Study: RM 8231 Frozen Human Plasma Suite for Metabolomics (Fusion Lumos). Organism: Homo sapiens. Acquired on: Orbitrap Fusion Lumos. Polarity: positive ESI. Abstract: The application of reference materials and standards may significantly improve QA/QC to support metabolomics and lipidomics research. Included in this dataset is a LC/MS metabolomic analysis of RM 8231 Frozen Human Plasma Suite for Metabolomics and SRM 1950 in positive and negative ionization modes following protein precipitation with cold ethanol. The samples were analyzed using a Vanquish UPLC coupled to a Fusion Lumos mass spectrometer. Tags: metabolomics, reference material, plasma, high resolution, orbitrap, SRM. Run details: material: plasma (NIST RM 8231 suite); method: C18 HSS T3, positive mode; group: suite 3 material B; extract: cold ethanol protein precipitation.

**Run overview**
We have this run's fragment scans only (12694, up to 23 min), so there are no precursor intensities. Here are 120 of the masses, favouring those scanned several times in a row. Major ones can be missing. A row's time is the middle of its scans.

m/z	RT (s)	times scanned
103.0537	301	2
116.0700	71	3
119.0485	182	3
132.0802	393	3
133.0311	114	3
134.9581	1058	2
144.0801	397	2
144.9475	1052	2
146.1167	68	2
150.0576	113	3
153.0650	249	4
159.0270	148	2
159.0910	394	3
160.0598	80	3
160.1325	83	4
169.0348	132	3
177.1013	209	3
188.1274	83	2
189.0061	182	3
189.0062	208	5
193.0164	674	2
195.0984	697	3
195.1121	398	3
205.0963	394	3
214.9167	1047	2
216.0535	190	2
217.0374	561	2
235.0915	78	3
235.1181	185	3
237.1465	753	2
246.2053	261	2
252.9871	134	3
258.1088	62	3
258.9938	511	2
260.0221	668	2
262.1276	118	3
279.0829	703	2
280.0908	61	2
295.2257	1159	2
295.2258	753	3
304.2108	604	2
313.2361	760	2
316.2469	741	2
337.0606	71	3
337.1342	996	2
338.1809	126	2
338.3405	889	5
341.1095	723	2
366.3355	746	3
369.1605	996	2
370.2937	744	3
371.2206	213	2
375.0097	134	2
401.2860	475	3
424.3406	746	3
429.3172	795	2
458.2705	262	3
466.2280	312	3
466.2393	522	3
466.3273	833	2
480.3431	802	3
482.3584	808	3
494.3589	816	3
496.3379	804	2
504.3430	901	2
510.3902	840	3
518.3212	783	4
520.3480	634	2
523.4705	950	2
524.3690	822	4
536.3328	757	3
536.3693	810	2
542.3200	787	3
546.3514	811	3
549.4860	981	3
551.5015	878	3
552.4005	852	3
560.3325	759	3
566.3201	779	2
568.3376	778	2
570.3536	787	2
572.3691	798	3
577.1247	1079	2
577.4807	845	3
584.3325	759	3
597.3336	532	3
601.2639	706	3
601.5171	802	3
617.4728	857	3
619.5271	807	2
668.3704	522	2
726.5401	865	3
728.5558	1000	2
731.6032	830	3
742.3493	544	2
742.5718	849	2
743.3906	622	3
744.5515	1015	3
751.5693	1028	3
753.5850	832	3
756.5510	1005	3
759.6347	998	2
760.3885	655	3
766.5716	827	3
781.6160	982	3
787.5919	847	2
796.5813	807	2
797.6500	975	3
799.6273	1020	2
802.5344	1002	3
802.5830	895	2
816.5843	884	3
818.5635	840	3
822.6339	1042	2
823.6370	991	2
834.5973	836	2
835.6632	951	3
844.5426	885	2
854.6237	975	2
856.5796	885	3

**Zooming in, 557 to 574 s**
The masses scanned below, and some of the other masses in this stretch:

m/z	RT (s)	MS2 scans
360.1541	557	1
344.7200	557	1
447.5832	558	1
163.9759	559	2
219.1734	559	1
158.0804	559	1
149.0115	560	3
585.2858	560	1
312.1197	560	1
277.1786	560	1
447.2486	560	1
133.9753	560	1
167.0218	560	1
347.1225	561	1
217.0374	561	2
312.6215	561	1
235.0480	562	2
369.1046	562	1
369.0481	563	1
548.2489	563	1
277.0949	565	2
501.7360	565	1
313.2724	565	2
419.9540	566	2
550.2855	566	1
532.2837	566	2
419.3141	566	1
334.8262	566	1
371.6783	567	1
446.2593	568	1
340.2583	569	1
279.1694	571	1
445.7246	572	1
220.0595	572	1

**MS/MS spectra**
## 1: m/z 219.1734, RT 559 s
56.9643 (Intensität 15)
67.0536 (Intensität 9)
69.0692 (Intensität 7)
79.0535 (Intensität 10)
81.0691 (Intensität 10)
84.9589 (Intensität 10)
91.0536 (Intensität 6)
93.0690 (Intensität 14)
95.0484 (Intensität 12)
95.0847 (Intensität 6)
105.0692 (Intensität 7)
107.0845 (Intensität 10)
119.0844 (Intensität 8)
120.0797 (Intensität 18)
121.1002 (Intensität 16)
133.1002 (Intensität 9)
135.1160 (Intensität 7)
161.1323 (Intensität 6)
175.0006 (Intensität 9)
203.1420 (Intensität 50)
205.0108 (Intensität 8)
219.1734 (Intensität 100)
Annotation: Fragments with one fitting formula: 135.1160 C10H15+, 133.1002 C10H13+, 121.1002 C9H13+, 119.0844 C9H11+, 107.0845 C8H11+, 105.0692 C8H9+, 95.0847 C7H11+, 95.0484 C6H7O+, 93.0690 C7H9+, 91.0536 C7H7+, 81.0691 C6H9+, 79.0535 C6H7+, 69.0692 C5H9+, 67.0536 C5H7+.

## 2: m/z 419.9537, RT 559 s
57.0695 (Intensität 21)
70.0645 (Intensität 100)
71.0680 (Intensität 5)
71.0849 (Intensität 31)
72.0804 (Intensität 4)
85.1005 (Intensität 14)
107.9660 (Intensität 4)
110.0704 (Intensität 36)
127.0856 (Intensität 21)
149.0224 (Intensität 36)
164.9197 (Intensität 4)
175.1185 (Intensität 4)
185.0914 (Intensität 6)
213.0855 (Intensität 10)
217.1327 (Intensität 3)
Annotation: Fragments with one fitting formula: 127.0856 C6H11N2O+, 110.0704 C5H8N3+, 85.1005 C6H13+, 71.0849 C5H11+, 70.0645 C4H8N+, 57.0695 C4H9+. Possible markers: 110.0704 (histidine immonium), 70.0645 (proline immonium).

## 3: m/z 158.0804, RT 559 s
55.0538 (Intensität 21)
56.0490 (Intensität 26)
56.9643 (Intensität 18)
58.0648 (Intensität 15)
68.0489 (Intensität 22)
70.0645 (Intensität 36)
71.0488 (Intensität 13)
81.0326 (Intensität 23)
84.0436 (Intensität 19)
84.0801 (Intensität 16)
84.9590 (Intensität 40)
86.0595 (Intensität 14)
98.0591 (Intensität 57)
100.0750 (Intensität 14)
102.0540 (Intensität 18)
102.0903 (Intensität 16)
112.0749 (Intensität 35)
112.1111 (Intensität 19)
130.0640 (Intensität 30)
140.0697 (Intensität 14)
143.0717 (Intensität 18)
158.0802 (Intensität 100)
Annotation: Likely formula C7H11NO3 ([M+H]+, ion C7H12NO3+).
Fragment ions:
- 55.0538 C4H7+
- 56.0490 C3H6N+
- 58.0648 C3H8N+
- 68.0489 C4H6N+
- 70.0645 C4H8N+
- 71.0488 C4H7O+
- 81.0326 C5H5O+
- 84.0436 C4H6NO+
- 84.0801 C5H10N+
- 86.0595 C4H8NO+
- 98.0591 C5H8NO+
- 100.0750 C5H10NO+
- 102.0540 C4H8NO2+
- 102.0903 C5H12NO+
- 112.0749 C6H10NO+
- 140.0697 C7H10NO2+
- 158.0802 precursor

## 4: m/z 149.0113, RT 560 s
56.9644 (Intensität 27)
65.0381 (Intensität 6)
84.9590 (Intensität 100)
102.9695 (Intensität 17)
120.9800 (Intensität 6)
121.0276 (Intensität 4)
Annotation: Probably not a sample metabolite as such: calcium adduct ion, CaC3H9O4+.

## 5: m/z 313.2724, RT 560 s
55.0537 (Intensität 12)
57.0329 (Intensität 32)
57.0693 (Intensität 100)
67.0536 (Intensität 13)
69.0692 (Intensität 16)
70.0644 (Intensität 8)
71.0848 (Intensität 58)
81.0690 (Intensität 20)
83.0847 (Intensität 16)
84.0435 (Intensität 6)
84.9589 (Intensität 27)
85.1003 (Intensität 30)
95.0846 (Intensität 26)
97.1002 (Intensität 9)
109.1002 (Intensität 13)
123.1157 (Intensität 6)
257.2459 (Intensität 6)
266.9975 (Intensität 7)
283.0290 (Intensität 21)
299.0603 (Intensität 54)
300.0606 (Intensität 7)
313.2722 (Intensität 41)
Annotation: A weak lead: MG 16:0, C19H38O4, [M+H-H2O]+.
Fragment ions:
- 55.0537 C4H7+
- 57.0329 C3H5O+
- 57.0693 C4H9+
- 67.0536 C5H7+
- 69.0692 C5H9+
- 71.0848 C5H11+
- 81.0690 C6H9+
- 83.0847 C6H11+
- 85.1003 C6H13+
- 95.0846 C7H11+
- 97.1002 C7H13+
- 109.1002 C8H13+
- 123.1157 C9H15+
- 257.2459 C16H33O2+
- 313.2722 precursor

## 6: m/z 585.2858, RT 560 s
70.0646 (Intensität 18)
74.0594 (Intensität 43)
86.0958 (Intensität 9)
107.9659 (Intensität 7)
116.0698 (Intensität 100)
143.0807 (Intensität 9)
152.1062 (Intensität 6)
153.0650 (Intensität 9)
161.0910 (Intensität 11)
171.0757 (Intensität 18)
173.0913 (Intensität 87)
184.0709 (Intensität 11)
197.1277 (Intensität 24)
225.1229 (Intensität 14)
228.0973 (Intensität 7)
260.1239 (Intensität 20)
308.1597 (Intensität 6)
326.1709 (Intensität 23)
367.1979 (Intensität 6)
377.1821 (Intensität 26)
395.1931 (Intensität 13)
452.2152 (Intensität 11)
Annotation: Likely formula C25H40N6O10 ([M+H]+, ion C25H41N6O10+). Class: Polypeptides.
Fragment ions:
- 70.0646 C4H8N+
- 74.0594 C3H8NO+
- 86.0958 C5H12N+
- 116.0698 C5H10NO2+
- 143.0807 C6H11N2O2+
- 152.1062 C9H14NO+
- 153.0650 C7H9N2O2+
- 161.0910 C6H13N2O3+
- 171.0757 C7H11N2O3+
- 173.0913 C7H13N2O3+
- 184.0709 C7H10N3O3+
- 197.1277 C10H17N2O2+
- 367.1979 C22H27N2O3+
- 377.1821 C23H25N2O3+
- 395.1931 C23H27N2O4+

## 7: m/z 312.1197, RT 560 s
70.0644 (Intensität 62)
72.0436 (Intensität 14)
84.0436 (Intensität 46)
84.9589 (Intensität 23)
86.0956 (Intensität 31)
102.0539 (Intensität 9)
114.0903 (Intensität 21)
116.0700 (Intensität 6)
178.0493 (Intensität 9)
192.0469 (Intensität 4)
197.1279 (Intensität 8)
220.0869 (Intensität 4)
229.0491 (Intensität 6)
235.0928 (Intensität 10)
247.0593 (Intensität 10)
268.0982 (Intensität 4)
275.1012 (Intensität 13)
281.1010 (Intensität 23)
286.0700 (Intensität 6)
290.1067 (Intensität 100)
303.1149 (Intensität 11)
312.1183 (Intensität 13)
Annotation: Ion formula probably C16H19NNaO4+. This ion alone may not settle the call.
Fragment ions:
- 70.0644 C4H8N+
- 72.0436 C3H6NO+
- 84.0436 C4H6NO+
- 86.0956 C5H12N+
- 102.0539 C4H8NO2+
- 114.0903 C6H12NO+
- 116.0700 C5H10NO2+
- 178.0493 C9H8NO3+
- 235.0928 C11H16NaO4+
- 281.1010 C15H16NNaO3+•
- 312.1183 precursor

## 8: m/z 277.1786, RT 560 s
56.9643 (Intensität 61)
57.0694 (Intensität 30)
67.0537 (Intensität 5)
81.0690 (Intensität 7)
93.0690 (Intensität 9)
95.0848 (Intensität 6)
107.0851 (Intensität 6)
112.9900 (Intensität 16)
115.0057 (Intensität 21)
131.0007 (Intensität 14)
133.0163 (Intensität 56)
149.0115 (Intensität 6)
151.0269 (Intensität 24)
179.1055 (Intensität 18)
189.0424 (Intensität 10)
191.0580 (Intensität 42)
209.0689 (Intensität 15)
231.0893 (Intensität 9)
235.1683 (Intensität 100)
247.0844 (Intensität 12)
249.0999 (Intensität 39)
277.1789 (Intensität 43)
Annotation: Ion formula probably C17H25O3+. Some main peaks are unassigned, so the spectrum may be mixed.

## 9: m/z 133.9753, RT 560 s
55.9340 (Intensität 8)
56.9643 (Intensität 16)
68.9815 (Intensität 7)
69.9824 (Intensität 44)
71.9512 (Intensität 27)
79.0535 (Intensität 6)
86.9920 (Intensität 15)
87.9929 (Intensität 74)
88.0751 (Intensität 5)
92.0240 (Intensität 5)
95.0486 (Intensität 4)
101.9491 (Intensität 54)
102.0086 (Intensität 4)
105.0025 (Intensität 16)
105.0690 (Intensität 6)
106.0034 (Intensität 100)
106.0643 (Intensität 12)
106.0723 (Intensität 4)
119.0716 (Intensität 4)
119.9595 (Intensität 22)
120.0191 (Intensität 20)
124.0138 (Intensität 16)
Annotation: Precursor loses CH4O to 101.9491.

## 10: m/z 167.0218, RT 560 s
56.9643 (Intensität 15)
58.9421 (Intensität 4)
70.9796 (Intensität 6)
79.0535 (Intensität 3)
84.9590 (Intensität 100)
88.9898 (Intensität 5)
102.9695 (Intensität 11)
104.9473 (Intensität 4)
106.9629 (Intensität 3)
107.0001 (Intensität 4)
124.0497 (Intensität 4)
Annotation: Likely inorganic or metal-containing ion.

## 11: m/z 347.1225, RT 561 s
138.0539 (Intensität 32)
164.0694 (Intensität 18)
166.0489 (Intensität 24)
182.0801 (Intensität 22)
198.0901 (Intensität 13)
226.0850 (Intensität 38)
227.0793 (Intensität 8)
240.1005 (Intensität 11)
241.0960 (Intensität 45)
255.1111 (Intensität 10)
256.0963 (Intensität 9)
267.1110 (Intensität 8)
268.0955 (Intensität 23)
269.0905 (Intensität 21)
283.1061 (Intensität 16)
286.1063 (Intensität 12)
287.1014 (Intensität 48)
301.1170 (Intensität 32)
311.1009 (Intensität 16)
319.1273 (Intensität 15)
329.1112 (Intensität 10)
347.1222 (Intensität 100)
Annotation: Likely formula C17H18N2O6 ([M+H]+, ion C17H19N2O6+).
Fragment ions:
- 138.0539 C7H8NO2+
- 164.0694 C9H10NO2+
- 166.0489 C8H8NO3+
- 182.0801 C9H12NO3+
- 198.0901 C13H12NO+
- 226.0850 C14H12NO2+
- 227.0793 C13H11N2O2+
- 240.1005 C15H14NO2+
- 241.0960 C14H13N2O2+
- 255.1111 C15H15N2O2+
- 267.1110 C16H15N2O2+
- 268.0955 C16H14NO3+
- 269.0905 C15H13N2O3+
- 283.1061 C16H15N2O3+
- 286.1063 C16H16NO4+
- 287.1014 C15H15N2O4+
- 301.1170 C16H17N2O4+
- 311.1009 C17H15N2O4+
- 319.1273 C16H19N2O5+
- 329.1112 C17H17N2O5+
- 347.1222 precursor

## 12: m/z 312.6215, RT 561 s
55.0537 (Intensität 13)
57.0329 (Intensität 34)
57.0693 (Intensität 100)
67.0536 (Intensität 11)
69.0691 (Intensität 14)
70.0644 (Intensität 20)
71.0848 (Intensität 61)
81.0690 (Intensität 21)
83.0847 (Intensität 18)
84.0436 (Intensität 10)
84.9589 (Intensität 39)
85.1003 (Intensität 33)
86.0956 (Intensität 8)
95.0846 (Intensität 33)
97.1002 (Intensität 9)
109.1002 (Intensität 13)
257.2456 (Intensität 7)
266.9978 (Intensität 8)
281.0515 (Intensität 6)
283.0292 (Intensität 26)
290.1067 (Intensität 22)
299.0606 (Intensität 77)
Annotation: Fragments with one fitting formula: 109.1002 C8H13+, 97.1002 C7H13+, 95.0846 C7H11+, 86.0956 C5H12N+, 85.1003 C6H13+, 84.0436 C4H6NO+, 83.0847 C6H11+, 81.0690 C6H9+, 71.0848 C5H11+, 70.0644 C4H8N+, 69.0691 C5H9+, 67.0536 C5H7+, 57.0693 C4H9+, 57.0329 C3H5O+, 55.0537 C4H7+. Possible markers: 70.0644 (proline immonium).

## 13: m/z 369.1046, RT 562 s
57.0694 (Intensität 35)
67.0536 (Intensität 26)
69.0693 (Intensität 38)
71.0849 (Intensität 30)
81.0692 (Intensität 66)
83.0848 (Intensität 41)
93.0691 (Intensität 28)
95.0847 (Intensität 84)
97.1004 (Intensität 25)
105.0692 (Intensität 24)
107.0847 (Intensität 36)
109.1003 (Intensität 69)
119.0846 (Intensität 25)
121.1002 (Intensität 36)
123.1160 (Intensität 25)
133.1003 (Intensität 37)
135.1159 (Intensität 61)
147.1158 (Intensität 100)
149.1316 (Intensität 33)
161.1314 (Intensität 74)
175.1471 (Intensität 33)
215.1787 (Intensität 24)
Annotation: Appears at about the same time as scan 11, and together they fit one molecule, C17H18N2O6, as [M+H]+ there and [M+Na]+ here. So this ion is probably C17H18N2NaO6+.
Fragment ions:
- 57.0694 C4H9+
- 67.0536 C5H7+
- 69.0693 C5H9+
- 71.0849 C5H11+
- 81.0692 C6H9+
- 83.0848 C6H11+
- 93.0691 C7H9+
- 95.0847 C7H11+
- 97.1004 C7H13+
- 105.0692 C8H9+
- 107.0847 C8H11+
- 109.1003 C8H13+
- 119.0846 C9H11+
- 121.1002 C9H13+
- 123.1160 C9H15+
- 133.1003 C10H13+
- 135.1159 C10H15+
- 147.1158 C11H15+

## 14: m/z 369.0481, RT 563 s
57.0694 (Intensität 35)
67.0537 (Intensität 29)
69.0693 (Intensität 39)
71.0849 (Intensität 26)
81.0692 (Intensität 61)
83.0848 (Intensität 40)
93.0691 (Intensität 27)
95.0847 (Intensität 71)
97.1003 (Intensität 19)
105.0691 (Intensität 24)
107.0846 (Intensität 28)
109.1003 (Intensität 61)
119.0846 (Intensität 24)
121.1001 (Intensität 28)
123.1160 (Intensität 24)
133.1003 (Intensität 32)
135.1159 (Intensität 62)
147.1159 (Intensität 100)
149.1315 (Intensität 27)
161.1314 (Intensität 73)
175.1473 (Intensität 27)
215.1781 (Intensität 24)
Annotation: Fragments with one fitting formula: 161.1314 C12H17+, 149.1315 C11H17+, 147.1159 C11H15+, 135.1159 C10H15+, 133.1003 C10H13+, 123.1160 C9H15+, 121.1001 C9H13+, 119.0846 C9H11+, 109.1003 C8H13+, 107.0846 C8H11+, 105.0691 C8H9+, 97.1003 C7H13+, 95.0847 C7H11+, 93.0691 C7H9+, 83.0848 C6H11+, 81.0692 C6H9+, 71.0849 C5H11+, 69.0693 C5H9+, 67.0537 C5H7+, 57.0694 C4H9+.

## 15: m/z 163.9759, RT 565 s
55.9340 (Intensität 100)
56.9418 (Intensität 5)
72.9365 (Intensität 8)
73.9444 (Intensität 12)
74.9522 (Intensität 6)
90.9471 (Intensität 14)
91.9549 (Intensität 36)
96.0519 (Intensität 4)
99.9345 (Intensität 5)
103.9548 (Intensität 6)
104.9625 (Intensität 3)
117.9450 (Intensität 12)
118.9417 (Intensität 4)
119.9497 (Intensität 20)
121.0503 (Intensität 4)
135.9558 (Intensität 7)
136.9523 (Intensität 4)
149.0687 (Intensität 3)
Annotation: Likely inorganic or metal-containing ion.

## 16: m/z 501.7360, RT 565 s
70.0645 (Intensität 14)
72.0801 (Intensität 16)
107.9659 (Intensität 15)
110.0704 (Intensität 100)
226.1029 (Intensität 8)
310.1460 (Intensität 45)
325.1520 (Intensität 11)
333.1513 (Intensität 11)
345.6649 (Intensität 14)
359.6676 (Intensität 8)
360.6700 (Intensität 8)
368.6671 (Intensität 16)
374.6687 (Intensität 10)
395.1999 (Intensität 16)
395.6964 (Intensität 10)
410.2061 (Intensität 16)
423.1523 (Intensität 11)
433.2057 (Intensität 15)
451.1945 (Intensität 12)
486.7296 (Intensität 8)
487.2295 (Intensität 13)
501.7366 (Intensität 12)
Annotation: Fragments with one fitting formula: 110.0704 C5H8N3+, 72.0801 C4H10N+, 70.0645 C4H8N+. Possible markers: 110.0704 (histidine immonium).

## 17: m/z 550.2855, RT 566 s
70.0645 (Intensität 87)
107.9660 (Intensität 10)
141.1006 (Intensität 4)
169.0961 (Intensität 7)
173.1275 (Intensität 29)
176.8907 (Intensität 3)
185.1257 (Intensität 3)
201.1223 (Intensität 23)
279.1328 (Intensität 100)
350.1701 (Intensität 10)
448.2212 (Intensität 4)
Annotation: Fragments with one fitting formula: 173.1275 C8H17N2O2+, 169.0961 C8H13N2O2+, 70.0645 C4H8N+. Possible markers: 70.0645 (proline immonium).

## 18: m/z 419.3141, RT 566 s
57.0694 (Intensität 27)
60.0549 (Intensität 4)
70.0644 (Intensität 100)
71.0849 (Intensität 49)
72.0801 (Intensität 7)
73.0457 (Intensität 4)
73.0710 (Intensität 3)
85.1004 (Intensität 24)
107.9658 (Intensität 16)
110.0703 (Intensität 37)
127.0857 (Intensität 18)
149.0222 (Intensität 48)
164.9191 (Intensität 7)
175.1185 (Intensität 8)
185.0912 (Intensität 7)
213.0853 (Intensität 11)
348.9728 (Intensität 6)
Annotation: Fragments with one fitting formula: 127.0857 C6H11N2O+, 110.0703 C5H8N3+, 85.1004 C6H13+, 72.0801 C4H10N+, 71.0849 C5H11+, 70.0644 C4H8N+, 57.0694 C4H9+. Possible markers: 110.0703 (histidine immonium), 70.0644 (proline immonium).

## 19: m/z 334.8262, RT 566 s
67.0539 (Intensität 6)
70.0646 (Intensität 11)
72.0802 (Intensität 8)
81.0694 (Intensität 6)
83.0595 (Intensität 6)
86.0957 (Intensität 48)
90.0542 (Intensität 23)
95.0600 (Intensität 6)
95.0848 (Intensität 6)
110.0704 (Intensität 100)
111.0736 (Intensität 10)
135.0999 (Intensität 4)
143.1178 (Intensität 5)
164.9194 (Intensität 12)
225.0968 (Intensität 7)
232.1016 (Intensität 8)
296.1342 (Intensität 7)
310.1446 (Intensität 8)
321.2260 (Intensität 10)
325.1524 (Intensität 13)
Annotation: Fragments with one fitting formula: 110.0704 C5H8N3+, 95.0848 C7H11+, 95.0600 C5H7N2+, 90.0542 C3H8NO2+, 86.0957 C5H12N+, 83.0595 C4H7N2+, 81.0694 C6H9+, 72.0802 C4H10N+, 70.0646 C4H8N+, 67.0539 C5H7+. Possible markers: 110.0704 (histidine immonium), 86.0957 (leucine or isoleucine immonium).

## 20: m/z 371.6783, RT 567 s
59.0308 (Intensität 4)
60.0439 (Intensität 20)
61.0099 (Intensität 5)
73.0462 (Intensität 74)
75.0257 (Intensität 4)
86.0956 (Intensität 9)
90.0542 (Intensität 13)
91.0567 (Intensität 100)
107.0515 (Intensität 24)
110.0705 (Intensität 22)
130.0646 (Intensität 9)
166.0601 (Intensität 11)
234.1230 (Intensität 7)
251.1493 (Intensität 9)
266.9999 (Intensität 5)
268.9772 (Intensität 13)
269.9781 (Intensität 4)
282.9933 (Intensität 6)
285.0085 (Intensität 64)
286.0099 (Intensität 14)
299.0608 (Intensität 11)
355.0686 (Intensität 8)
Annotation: Fragments with one fitting formula: 130.0646 C9H8N+, 110.0705 C5H8N3+, 90.0542 C3H8NO2+, 86.0956 C5H12N+, 60.0439 C2H6NO+. Possible markers: 110.0705 (histidine immonium).

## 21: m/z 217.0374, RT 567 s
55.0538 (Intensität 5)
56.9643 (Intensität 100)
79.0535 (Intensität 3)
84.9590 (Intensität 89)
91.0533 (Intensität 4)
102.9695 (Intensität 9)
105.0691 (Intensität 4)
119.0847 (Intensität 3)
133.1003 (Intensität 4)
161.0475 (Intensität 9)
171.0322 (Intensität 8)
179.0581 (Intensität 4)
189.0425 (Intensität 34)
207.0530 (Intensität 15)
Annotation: Precursor loses CO to 189.0425. Fragments with one fitting formula: 55.0538 C4H7+.

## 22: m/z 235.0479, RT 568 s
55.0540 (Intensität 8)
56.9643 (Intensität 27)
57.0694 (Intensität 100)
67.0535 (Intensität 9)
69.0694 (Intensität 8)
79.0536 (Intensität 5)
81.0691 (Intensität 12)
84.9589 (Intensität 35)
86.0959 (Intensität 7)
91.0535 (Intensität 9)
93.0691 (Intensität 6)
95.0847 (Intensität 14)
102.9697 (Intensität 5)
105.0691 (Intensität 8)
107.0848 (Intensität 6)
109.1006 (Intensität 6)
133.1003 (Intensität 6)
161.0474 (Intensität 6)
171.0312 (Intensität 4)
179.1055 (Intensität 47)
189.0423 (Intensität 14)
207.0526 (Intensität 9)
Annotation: Precursor loses CH2O2 to 189.0423. Fragments with one fitting formula: 86.0959 C5H12N+, 81.0691 C6H9+, 69.0694 C5H9+, 67.0535 C5H7+, 57.0694 C4H9+, 55.0540 C4H7+.

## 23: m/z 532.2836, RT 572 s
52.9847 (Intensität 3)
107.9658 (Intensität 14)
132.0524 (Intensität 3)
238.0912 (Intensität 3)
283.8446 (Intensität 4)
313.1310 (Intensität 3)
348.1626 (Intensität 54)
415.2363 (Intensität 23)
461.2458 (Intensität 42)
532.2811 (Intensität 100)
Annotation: Likely formula C23H39N7O6 ([M+Na]+, ion C23H39N7NaO6+). Class: Polypeptides.
Candidates for C23H39N7O6 [M+Na]+, with the chance of each:
- CC(C)CC(NC(=O)CNC(=O)C(CC(C)C)NC(=O)C(N)Cc1cnc[nH]1)C(=O)NC(C)C(=O)O 0.16
- none of these 0.84
Fragment ions:
- 132.0524 C5H7N3Na+
- 238.0912 C9H12N5O3+
- 348.1626 C14H23N5NaO4+
- 532.2811 precursor

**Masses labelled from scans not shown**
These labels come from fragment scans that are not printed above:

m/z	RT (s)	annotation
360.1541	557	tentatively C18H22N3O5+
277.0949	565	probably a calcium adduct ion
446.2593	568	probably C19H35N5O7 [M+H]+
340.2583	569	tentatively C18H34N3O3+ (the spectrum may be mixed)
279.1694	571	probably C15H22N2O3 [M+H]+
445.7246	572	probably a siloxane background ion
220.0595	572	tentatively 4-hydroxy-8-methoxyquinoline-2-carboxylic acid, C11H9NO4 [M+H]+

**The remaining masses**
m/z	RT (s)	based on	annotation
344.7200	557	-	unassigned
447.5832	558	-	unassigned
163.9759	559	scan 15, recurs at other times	probably an inorganic or metal-containing ion (perhaps background, or a peak's tail)
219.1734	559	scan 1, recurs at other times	unassigned (perhaps background, or a peak's tail)
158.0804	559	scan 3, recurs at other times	probably C7H11NO3 [M+H]+ (perhaps background, or a peak's tail)
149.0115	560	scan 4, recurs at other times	probably a calcium adduct ion (perhaps background, or a peak's tail)
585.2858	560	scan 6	probably C25H40N6O10 [M+H]+
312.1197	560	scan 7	tentatively C16H19NNaO4+
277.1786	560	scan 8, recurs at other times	tentatively C17H25O3+ (the spectrum may be mixed) (perhaps background, or a peak's tail)
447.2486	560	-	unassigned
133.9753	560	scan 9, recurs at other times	unassigned (perhaps background, or a peak's tail)
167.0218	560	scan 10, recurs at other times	probably an inorganic or metal-containing ion (perhaps background, or a peak's tail)
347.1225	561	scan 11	probably C17H18N2O6 [M+H]+
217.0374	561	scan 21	unassigned
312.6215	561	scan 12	unassigned
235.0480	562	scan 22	unassigned
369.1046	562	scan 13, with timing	probably [M+Na]+ of the molecule that gives 347.1225 (C17H18N2O6)
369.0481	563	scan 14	unassigned
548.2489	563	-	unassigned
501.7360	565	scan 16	unassigned
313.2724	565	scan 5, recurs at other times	tentatively MG 16:0, C19H38O4 [M+H-H2O]+ (perhaps background, or a peak's tail)
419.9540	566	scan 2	unassigned
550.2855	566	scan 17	unassigned
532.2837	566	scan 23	probably C23H39N7O6 [M+Na]+
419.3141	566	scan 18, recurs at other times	unassigned (perhaps background, or a peak's tail)
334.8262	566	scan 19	unassigned
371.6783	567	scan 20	unassigned

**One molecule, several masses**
- At 561 s, 2 masses probably come from one molecule, C17H18N2O6: 347.1225 [M+H]+ and 369.1046 [M+Na]+.